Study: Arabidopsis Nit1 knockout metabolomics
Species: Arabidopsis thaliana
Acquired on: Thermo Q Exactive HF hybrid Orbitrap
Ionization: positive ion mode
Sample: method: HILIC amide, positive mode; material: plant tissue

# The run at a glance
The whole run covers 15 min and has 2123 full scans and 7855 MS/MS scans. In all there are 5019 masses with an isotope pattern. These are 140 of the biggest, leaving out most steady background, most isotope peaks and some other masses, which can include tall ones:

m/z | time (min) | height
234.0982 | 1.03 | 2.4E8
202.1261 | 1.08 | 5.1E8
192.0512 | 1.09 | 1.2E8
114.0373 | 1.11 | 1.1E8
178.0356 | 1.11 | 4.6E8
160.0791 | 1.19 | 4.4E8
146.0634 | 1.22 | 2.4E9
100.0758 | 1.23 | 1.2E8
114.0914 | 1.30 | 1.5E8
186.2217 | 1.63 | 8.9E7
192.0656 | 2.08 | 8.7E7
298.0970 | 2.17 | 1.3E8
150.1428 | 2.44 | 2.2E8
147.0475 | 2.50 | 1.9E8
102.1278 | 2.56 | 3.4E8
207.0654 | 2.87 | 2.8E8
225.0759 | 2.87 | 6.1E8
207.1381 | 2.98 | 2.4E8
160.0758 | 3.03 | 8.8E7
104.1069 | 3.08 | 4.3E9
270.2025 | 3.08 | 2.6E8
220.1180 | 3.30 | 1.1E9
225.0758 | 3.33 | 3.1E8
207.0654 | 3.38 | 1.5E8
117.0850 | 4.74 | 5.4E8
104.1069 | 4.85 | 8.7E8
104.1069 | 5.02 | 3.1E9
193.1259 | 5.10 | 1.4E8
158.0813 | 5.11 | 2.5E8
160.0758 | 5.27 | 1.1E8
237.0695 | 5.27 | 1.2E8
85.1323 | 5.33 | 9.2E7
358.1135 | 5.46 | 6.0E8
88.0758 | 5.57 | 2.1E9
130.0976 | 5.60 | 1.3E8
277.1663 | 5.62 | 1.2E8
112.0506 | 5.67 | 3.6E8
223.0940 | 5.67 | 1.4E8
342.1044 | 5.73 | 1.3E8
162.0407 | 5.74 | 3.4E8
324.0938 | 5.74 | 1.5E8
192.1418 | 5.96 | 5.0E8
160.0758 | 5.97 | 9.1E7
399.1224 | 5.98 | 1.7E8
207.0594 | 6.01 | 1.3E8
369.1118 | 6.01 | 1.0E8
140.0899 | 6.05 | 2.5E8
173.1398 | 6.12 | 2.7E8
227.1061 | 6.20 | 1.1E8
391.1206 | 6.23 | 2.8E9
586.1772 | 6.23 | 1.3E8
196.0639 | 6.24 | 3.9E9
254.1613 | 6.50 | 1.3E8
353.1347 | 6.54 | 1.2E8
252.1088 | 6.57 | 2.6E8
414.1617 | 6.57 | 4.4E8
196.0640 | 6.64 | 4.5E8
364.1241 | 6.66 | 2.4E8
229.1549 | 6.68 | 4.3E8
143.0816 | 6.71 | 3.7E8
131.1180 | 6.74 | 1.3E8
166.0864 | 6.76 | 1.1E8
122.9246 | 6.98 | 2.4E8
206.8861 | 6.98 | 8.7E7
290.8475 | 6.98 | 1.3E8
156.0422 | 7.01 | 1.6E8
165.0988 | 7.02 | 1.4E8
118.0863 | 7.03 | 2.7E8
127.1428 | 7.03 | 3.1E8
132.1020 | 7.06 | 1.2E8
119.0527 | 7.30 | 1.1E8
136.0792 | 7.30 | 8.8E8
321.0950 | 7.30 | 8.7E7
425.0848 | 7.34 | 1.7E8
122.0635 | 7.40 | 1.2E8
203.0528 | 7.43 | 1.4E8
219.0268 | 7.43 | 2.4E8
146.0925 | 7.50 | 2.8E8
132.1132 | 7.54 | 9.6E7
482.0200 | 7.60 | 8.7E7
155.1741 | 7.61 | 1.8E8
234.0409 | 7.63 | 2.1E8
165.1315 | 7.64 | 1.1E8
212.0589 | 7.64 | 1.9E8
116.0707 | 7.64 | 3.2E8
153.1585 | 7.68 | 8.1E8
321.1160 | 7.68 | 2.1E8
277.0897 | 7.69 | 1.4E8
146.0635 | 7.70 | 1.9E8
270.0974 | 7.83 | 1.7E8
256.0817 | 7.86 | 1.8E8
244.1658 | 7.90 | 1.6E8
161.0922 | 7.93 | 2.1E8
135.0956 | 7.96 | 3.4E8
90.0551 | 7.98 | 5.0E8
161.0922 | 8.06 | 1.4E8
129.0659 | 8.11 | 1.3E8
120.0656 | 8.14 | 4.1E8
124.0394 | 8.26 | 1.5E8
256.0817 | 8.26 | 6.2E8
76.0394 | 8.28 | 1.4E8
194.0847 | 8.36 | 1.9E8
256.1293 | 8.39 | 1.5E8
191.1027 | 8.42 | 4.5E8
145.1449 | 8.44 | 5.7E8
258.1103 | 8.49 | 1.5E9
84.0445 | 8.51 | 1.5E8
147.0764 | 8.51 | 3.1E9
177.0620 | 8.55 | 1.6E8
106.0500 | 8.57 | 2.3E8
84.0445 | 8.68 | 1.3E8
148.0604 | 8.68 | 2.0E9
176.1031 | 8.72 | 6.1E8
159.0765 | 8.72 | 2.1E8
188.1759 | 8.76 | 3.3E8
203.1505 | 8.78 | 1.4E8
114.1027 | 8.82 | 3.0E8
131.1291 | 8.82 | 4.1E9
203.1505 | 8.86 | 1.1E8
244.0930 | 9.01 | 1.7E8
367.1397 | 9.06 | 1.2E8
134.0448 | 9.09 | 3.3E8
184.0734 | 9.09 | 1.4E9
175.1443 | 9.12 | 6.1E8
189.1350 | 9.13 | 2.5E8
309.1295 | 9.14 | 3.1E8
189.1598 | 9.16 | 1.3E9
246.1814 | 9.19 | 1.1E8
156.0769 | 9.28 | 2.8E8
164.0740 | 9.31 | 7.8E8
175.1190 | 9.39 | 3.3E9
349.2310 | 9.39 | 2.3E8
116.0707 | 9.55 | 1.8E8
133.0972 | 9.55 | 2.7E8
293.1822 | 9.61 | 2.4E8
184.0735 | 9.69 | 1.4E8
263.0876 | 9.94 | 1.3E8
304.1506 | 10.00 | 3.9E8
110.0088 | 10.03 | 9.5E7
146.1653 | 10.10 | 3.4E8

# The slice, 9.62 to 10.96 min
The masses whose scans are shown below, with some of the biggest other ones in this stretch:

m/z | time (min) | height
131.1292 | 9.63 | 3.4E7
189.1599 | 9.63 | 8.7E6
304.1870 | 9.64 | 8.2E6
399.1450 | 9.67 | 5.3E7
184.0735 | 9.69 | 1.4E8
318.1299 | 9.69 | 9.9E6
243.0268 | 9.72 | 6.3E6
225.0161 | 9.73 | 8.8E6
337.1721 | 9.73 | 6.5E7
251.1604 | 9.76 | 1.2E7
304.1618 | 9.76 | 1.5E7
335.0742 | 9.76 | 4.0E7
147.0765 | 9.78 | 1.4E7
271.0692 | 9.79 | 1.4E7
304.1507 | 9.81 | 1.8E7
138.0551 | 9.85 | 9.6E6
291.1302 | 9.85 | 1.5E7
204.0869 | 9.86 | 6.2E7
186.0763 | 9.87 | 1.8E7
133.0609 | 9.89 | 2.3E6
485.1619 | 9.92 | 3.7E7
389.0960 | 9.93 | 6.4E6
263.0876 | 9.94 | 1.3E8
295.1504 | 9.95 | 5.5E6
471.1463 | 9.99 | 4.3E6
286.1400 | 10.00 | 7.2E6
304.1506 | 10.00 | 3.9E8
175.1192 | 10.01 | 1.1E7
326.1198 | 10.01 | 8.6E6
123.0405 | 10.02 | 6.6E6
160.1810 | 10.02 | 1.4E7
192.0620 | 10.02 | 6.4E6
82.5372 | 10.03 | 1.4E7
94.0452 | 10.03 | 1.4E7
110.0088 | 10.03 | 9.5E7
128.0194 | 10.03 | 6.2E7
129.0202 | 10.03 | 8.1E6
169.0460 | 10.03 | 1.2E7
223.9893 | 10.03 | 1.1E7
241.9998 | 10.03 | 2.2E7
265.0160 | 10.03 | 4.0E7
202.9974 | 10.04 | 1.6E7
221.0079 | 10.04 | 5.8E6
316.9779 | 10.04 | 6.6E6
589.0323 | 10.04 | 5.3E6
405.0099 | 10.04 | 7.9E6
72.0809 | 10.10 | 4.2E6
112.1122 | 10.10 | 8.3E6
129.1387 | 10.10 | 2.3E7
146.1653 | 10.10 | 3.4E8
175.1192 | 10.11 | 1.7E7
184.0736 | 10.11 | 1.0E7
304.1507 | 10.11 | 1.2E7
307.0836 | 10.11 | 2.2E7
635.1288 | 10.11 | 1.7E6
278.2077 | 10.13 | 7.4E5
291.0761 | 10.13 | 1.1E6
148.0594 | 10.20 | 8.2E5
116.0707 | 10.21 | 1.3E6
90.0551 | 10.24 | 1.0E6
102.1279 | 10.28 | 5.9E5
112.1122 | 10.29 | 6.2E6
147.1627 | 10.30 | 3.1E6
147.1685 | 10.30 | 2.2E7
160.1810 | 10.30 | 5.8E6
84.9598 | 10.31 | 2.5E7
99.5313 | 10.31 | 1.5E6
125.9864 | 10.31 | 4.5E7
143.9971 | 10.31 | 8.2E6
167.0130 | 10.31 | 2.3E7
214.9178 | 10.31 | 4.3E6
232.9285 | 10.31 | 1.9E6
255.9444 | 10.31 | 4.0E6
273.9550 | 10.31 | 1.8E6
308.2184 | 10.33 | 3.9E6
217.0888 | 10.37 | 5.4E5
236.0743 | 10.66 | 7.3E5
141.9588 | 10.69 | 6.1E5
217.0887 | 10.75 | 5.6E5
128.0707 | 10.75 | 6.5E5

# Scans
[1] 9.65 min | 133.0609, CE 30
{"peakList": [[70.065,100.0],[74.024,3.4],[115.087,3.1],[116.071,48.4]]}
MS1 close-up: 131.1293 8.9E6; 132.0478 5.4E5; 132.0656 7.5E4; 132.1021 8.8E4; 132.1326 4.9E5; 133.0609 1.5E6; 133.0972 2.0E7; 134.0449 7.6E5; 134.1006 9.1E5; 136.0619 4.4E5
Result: Ion C4H9N2O3+, likely [M+H]+ of C4H8N2O3; structure open. The spectrum may be mixed.

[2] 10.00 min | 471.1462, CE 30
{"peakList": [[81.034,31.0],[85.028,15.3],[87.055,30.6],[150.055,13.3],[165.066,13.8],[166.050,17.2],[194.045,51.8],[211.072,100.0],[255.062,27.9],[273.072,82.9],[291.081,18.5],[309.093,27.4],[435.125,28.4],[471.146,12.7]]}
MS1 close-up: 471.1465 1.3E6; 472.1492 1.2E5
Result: Ion C16H27N2O14+, likely [M+H]+ of C16H26N2O14; structure open.
Fragment ions: 81.034 = C5H5O+ | 85.028 = C4H5O2+ | 87.055 = C3H7N2O+ | 150.055 = C8H8NO2+ | 165.066 = C8H9N2O2+ | 166.050 = C8H8NO3+ | 194.045 = C9H8NO4+ | 211.072 = C9H11N2O4+ | 255.062 = C10H11N2O6+ | 273.072 = C10H13N2O7+ | 309.093 = C10H17N2O9+ | 435.125 = C16H23N2O12+ (loss of 2 H2O) | 471.146 = C16H27N2O14+ (precursor)

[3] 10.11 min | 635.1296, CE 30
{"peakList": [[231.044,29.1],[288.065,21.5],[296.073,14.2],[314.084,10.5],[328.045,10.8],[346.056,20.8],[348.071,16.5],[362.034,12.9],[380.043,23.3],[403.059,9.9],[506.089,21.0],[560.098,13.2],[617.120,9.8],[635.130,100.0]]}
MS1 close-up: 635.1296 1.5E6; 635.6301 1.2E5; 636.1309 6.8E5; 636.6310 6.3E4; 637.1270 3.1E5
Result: Ion C24H21F2N8O11+; neutral C24H20F2N8O11, RDBE 18; structure open.
Fragment ions: 560.098 = C22H16F2N7O9+ (loss of C2H5NO2) | 617.120 = C24H19F2N8O10+ (loss of H2O) | 635.130 = C24H21F2N8O11+ (precursor)

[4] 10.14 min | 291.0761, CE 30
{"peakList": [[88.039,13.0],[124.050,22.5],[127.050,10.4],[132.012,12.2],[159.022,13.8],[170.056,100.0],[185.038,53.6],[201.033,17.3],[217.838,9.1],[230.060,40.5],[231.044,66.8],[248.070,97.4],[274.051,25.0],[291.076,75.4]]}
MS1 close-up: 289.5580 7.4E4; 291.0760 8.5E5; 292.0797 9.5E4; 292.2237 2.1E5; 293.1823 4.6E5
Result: Ion C9H15N4O5S+, likely [M+H]+ of C9H14N4O5S; structure open. Likely class: Carboxylic acids and derivatives.
Fragment ions: 88.039 = C3H6NO2+ | 124.050 = C5H6N3O+ | 127.050 = C5H7N2O2+ | 132.012 = C4H6NO2S+ | 159.022 = C5H7N2O2S+ | 170.056 = C6H8N3O3+ | 185.038 = C7H9N2O2S+ | 201.033 = C7H9N2O3S+ (loss of C2H6N2O2) | 230.060 = C8H12N3O3S+ (loss of CH3NO2) | 231.044 = C8H11N2O4S+ (loss of CH4N2O) | 248.070 = C8H14N3O4S+ (loss of HNCO) | 291.076 = C9H15N4O5S+ (precursor)

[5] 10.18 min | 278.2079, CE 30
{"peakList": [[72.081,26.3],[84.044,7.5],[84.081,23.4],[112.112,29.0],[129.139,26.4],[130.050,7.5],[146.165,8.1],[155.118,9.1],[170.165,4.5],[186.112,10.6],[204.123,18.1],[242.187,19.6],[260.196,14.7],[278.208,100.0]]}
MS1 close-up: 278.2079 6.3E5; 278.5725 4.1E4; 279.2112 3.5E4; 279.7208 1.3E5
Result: Ion C12H28N3O4+, likely [M+H]+ of C12H27N3O4; structure open.
Fragment ions: 72.081 = C4H10N+ | 84.044 = C4H6NO+ | 84.081 = C5H10N+ | 112.112 = C7H14N+ | 129.139 = C7H17N2+ | 130.050 = C5H8NO3+ | 146.165 = C7H20N3+ | 170.165 = C9H20N3+ | 186.112 = C9H16NO3+ | 204.123 = C9H18NO4+ (loss of C3H10N2) | 242.187 = C12H24N3O2+ (loss of 2 H2O) | 278.208 = C12H28N3O4+ (precursor)

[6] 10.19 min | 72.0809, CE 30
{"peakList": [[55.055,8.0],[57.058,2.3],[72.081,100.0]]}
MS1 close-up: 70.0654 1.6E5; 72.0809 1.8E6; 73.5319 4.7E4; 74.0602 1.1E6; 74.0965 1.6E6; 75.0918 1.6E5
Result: The ion is C4H10N+. Possibly formed in the source.
Fragment ions: 55.055 = C4H7+ (loss of NH3) | 72.081 = C4H10N+ (precursor)

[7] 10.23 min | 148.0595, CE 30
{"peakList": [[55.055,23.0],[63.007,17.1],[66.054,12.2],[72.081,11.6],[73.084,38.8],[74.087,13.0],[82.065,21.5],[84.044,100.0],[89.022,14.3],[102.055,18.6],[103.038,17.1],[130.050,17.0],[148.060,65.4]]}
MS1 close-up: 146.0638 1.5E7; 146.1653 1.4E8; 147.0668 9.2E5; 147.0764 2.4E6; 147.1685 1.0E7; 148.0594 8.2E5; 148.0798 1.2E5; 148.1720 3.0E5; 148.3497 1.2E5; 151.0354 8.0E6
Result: Precursor loses CH3NO to 103.038, CH2O2 to 102.055, CH2O2 + H2O to 84.044. Low-mass fragments fit 130.050 C5H8NO3+, 102.055 C4H8NO2+, 84.044 C4H6NO+, 82.065 C5H8N+, 72.081 C4H10N+. Often a marker: 84.044 (glutamate or glutamine fragment); isomers are possible. Formula: undetermined. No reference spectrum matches.

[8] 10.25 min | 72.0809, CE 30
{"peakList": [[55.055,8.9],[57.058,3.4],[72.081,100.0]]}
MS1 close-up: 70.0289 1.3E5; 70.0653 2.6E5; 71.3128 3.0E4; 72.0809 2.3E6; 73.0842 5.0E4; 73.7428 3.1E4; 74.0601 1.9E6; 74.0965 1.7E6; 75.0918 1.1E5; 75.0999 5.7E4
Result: The ion is C4H10N+. Possibly formed in the source.
Fragment ions: 55.055 = C4H7+ (loss of NH3) | 72.081 = C4H10N+ (precursor)

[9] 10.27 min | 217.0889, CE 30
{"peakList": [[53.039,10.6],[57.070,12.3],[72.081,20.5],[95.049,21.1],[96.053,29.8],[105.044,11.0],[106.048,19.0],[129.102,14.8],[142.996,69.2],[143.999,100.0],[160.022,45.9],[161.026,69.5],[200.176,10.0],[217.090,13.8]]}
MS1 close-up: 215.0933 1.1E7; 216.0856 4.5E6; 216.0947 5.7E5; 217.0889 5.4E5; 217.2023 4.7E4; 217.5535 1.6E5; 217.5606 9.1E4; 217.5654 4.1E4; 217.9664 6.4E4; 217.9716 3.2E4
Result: Likely magnesium adduct ion: MgC4H16N3O4Na+.

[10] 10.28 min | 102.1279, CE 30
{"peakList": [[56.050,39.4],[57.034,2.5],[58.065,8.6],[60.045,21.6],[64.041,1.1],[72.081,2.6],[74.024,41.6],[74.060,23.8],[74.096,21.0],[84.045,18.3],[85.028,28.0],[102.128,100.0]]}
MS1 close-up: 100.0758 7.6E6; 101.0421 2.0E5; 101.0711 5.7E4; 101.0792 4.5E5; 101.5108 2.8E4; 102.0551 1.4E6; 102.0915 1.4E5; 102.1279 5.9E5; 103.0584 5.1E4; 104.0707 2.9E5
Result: Ion C6H16N+, likely [M+H]+ of C6H15N; structure open. The spectrum may be mixed.

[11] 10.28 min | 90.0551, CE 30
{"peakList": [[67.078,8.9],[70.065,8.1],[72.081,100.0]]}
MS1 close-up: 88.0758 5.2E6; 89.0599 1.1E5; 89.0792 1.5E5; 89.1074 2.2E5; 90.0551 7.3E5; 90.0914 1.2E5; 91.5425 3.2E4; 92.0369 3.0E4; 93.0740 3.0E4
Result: Tentative composition C3H8NO2+. Some main peaks are unassigned, so the spectrum may be mixed.

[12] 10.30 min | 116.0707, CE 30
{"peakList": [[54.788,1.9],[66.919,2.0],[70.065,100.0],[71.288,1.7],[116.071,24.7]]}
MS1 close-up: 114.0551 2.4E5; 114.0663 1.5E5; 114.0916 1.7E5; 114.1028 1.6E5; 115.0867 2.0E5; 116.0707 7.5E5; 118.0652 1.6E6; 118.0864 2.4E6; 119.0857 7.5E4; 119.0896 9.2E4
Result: [M+H]+ of C5H9NO2, probably Proline, O=C(O)C1CCCN1. Likely class: Carboxylic acids and derivatives. This scan alone may not settle the call.
Structure candidates for C5H9NO2 [M+H]+, most likely first: 0.89 Proline, O=C(O)C1CCCN1 | 0.11 not listed
Fragment ions: 70.065 = C4H8N+ pyrrolinium (proline/pyrrolidine immonium) | 116.071 = C5H10NO2+ (precursor)

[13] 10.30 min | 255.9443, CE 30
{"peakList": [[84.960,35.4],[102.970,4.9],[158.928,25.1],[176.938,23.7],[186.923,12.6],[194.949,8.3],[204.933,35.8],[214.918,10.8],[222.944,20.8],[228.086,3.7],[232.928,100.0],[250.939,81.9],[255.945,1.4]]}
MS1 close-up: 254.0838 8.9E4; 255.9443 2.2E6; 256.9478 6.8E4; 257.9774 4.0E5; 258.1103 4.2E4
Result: Likely inorganic or metal-containing ion.

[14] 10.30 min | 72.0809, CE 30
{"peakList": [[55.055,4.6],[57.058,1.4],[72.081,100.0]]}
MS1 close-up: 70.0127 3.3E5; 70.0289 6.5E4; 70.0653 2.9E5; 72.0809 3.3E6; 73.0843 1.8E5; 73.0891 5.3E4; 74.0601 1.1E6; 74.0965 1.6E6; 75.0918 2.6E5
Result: The ion is C4H10N+. Possibly formed in the source.
Fragment ions: 55.055 = C4H7+ (loss of NH3) | 72.081 = C4H10N+ (precursor)

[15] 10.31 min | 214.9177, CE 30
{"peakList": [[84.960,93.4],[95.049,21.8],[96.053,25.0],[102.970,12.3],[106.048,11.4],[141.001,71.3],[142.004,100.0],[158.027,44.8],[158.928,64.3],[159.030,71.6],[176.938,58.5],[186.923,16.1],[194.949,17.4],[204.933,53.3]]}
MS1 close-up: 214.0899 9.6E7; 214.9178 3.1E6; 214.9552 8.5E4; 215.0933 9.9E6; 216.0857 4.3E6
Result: Likely inorganic or metal-containing ion. This scan alone may not settle the call. The spectrum may be mixed.

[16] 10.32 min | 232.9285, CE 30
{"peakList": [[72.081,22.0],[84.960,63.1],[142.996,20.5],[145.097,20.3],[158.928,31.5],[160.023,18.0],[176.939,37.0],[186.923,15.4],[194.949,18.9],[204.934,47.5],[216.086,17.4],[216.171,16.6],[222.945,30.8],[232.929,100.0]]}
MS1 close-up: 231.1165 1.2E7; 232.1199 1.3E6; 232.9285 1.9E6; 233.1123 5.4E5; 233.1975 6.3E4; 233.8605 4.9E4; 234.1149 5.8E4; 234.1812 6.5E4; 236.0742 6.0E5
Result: Likely inorganic or metal-containing ion.

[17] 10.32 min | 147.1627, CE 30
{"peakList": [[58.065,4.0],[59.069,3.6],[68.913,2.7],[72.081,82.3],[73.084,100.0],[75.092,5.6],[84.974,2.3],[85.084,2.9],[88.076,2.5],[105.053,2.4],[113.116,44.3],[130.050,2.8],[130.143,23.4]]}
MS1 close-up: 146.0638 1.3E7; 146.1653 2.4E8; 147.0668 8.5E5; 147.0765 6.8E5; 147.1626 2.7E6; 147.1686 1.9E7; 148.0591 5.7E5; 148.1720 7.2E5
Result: Formula: undetermined. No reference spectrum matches. The spectrum may be mixed.

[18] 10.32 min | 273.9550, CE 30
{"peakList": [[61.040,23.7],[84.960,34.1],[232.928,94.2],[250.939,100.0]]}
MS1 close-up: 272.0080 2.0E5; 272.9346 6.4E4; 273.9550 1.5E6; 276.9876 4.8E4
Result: Likely inorganic or metal-containing ion.

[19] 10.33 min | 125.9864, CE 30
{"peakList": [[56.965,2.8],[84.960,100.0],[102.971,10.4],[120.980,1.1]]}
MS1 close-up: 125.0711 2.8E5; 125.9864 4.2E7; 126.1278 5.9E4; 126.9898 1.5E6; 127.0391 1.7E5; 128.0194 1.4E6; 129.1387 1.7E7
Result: Likely calcium adduct ion: CaC3H4NO2+.

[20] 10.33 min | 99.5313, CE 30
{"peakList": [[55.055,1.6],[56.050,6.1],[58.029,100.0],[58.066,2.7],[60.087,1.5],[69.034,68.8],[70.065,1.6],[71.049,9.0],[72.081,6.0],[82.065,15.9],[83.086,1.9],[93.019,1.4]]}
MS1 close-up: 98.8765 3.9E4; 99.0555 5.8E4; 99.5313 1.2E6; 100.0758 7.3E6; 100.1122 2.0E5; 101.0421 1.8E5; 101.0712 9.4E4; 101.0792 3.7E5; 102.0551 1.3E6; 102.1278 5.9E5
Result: Formula: undetermined. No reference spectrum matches.

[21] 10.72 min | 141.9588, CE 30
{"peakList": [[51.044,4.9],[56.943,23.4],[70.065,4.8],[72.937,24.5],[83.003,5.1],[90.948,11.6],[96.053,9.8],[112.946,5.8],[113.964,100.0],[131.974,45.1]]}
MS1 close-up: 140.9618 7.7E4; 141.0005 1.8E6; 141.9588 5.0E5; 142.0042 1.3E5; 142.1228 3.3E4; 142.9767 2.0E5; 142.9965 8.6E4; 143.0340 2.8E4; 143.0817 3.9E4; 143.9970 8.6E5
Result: Likely inorganic or metal-containing ion.

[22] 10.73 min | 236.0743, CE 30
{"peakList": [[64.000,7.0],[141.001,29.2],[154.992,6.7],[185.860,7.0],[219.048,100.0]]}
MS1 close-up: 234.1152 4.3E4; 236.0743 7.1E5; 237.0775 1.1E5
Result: Tentative composition C12H14NO2S+.
Fragment ions: 141.001 = C6H5O2S+ (loss of C6H9N) | 219.048 = C12H11O2S+ (loss of NH3)

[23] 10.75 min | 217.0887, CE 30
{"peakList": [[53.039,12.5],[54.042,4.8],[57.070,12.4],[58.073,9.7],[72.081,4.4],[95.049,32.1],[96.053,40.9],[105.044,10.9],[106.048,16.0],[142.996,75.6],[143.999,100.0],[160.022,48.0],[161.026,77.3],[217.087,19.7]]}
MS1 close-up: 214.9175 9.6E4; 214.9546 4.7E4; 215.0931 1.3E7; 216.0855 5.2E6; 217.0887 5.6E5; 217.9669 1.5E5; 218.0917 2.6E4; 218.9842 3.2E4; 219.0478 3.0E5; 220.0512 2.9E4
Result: Likely magnesium adduct ion: MgC4H16N3O4Na+.

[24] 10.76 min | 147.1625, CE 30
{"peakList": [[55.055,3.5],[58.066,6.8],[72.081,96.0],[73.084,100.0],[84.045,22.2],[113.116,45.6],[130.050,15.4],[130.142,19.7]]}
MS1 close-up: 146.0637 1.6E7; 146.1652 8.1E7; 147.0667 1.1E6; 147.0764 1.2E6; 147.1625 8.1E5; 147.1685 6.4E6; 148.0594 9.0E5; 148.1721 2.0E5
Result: Low-mass fragments fit 72.081 C4H10N+. Formula: undetermined. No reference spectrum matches. The spectrum may be mixed.

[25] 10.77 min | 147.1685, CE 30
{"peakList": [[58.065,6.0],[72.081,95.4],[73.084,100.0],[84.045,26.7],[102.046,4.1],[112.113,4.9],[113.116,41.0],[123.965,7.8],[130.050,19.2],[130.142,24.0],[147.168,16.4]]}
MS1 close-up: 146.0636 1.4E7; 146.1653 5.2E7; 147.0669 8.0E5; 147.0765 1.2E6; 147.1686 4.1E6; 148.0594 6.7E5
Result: The ion is C7H20N3+. The selected precursor is its M+1 isotope peak.

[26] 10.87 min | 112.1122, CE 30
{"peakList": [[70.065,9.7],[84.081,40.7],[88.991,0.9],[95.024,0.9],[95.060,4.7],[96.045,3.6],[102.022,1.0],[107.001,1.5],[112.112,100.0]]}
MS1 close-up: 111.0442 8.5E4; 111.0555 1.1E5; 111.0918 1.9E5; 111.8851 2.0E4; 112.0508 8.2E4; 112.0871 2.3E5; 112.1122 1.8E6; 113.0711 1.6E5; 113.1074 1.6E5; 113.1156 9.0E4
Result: The ion is C7H14N+. Possibly formed in the source.
Fragment ions: 70.065 = C4H8N+ (loss of C3H6) | 84.081 = C5H10N+ (loss of C2H4) | 112.112 = C7H14N+ (precursor)

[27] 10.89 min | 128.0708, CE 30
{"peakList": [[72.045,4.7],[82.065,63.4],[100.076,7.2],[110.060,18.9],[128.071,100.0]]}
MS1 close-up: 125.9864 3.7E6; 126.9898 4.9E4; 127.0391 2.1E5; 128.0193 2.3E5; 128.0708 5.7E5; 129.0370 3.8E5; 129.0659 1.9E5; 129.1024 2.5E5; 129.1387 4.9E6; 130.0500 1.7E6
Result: The ion is C6H10NO2+.
Fragment ions: 72.045 = C3H6NO+ (loss of C3H4O) | 82.065 = C5H8N+ (loss of CH2O2) | 100.076 = C5H10NO+ (loss of CO) | 110.060 = C6H8NO+ (loss of H2O) | 128.071 = C6H10NO2+ (precursor)

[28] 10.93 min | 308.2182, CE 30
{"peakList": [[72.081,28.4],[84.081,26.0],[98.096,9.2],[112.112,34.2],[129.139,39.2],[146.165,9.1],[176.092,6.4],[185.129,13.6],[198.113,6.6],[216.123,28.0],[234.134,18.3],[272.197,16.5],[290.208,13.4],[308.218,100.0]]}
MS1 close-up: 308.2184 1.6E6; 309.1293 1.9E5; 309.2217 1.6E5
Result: Ion C13H30N3O5+, likely [M+H]+ of C13H29N3O5; structure open. Likely class: Organooxygen compounds.
Fragment ions: 72.081 = C4H10N+ | 84.081 = C5H10N+ | 98.096 = C6H12N+ | 112.112 = C7H14N+ | 129.139 = C7H17N2+ | 146.165 = C7H20N3+ | 176.092 = C7H14NO4+ | 198.113 = C10H16NO3+ | 216.123 = C10H18NO4+ | 234.134 = C10H20NO5+ (loss of C3H10N2) | 272.197 = C13H26N3O3+ (loss of 2 H2O) | 290.208 = C13H28N3O4+ (loss of H2O) | 308.218 = C13H30N3O5+ (precursor)

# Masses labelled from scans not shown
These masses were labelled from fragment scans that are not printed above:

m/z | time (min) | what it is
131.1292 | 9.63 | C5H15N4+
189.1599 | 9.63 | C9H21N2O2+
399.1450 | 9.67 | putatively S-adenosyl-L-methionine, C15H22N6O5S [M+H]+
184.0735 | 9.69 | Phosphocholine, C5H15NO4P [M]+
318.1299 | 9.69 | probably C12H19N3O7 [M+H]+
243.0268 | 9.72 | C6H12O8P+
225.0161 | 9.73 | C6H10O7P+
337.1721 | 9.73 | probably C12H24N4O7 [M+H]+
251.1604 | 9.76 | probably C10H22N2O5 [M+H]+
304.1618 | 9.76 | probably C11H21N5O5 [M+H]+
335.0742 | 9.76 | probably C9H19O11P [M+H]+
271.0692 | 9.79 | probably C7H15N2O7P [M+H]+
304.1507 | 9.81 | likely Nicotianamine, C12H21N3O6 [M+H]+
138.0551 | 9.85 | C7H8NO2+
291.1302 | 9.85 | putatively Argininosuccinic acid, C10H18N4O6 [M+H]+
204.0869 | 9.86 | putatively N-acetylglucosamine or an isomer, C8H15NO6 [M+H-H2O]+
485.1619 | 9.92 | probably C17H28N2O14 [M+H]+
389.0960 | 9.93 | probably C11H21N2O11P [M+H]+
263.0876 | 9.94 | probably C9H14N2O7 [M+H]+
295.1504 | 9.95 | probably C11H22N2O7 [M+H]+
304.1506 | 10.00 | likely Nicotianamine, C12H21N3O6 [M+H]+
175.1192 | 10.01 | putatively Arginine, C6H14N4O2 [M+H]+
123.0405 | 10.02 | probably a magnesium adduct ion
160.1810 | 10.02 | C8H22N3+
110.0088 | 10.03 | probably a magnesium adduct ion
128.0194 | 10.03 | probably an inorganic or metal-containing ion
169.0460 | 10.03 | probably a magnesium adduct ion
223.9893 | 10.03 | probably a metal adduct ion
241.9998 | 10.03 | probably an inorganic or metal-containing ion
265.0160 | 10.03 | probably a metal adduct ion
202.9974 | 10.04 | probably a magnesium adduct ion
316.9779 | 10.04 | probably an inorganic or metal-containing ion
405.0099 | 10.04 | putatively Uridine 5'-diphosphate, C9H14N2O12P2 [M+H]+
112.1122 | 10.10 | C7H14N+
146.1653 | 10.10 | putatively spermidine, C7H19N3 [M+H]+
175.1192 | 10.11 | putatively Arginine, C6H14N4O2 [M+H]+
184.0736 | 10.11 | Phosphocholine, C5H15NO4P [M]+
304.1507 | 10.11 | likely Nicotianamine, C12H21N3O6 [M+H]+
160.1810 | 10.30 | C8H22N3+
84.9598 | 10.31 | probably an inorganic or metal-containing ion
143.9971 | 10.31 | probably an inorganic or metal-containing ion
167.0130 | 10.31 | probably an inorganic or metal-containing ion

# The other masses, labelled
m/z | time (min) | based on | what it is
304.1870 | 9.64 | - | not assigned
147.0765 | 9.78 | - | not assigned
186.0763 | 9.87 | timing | probably [M+H-2H2O]+ of the molecule that gives 204.0869 (putatively N-acetylglucosamine or an isomer)
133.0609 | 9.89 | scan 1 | probably C4H8N2O3 [M+H]+ (the spectrum may be mixed)
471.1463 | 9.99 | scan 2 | probably C16H26N2O14 [M+H]+
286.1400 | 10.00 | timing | probably [M+H-H2O]+ of the molecule that gives 304.1506 (likely Nicotianamine)
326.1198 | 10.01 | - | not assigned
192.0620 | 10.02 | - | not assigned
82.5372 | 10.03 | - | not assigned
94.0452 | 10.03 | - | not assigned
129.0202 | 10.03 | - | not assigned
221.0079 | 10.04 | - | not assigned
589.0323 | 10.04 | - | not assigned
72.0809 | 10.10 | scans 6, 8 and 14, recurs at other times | C4H10N+ (perhaps background, or a peak's tail)
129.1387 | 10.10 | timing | probably [M+H-NH3]+ of the molecule that gives 146.1653 (putatively spermidine)
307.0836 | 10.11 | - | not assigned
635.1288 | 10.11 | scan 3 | C24H21F2N8O11+
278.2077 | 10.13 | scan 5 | probably C12H27N3O4 [M+H]+
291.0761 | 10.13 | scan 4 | probably C9H14N4O5S [M+H]+
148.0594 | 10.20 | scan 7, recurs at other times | not assigned (perhaps background, or a peak's tail)
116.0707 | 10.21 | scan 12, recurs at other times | likely Proline, C5H9NO2 [M+H]+ (perhaps background, or a peak's tail)
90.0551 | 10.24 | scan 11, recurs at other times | tentatively C3H8NO2+ (the spectrum may be mixed) (perhaps background, or a peak's tail)
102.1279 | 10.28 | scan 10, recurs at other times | probably C6H15N [M+H]+ (the spectrum may be mixed) (perhaps background, or a peak's tail)
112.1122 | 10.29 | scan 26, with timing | C7H14N+, probably an in-source fragment of the molecule that gives 308.2184 (C13H29N3O5)
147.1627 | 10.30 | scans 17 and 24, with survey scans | probably an isotope peak of 146.1653
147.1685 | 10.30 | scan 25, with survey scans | probably an isotope peak of 146.1653
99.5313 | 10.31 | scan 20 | not assigned
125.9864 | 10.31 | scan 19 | probably a calcium adduct ion
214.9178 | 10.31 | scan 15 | probably an inorganic or metal-containing ion
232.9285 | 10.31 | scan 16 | probably an inorganic or metal-containing ion
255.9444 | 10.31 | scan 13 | probably an inorganic or metal-containing ion
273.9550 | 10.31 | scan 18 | probably an inorganic or metal-containing ion
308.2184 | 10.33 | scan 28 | probably C13H29N3O5 [M+H]+
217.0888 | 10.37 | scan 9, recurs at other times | probably a magnesium adduct ion (perhaps background, or a peak's tail)
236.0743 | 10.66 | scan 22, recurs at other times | tentatively C12H14NO2S+ (perhaps background, or a peak's tail)
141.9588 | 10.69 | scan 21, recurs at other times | probably an inorganic or metal-containing ion (perhaps background, or a peak's tail)
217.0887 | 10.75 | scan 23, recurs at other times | probably a magnesium adduct ion (perhaps background, or a peak's tail)
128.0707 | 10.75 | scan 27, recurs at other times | C6H10NO2+ (perhaps background, or a peak's tail)

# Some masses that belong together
- At 9.86 min, 2 masses probably come from one molecule, putatively N-acetylglucosamine or an isomer (C8H15NO6): 204.0869 [M+H-H2O]+ and 186.0763 [M+H-2H2O]+.
- At 10.00 min, 2 masses probably come from one molecule, likely Nicotianamine (C12H21N3O6): 304.1506 [M+H]+ and 286.1400 [M+H-H2O]+.
- At 10.10 min, 2 masses probably come from one molecule, putatively spermidine (C7H19N3): 146.1653 [M+H]+ and 129.1387 [M+H-NH3]+.
- At 10.33 min, 2 masses probably come from one molecule, C13H29N3O5: 308.2184 [M+H]+ and 112.1122 fragment.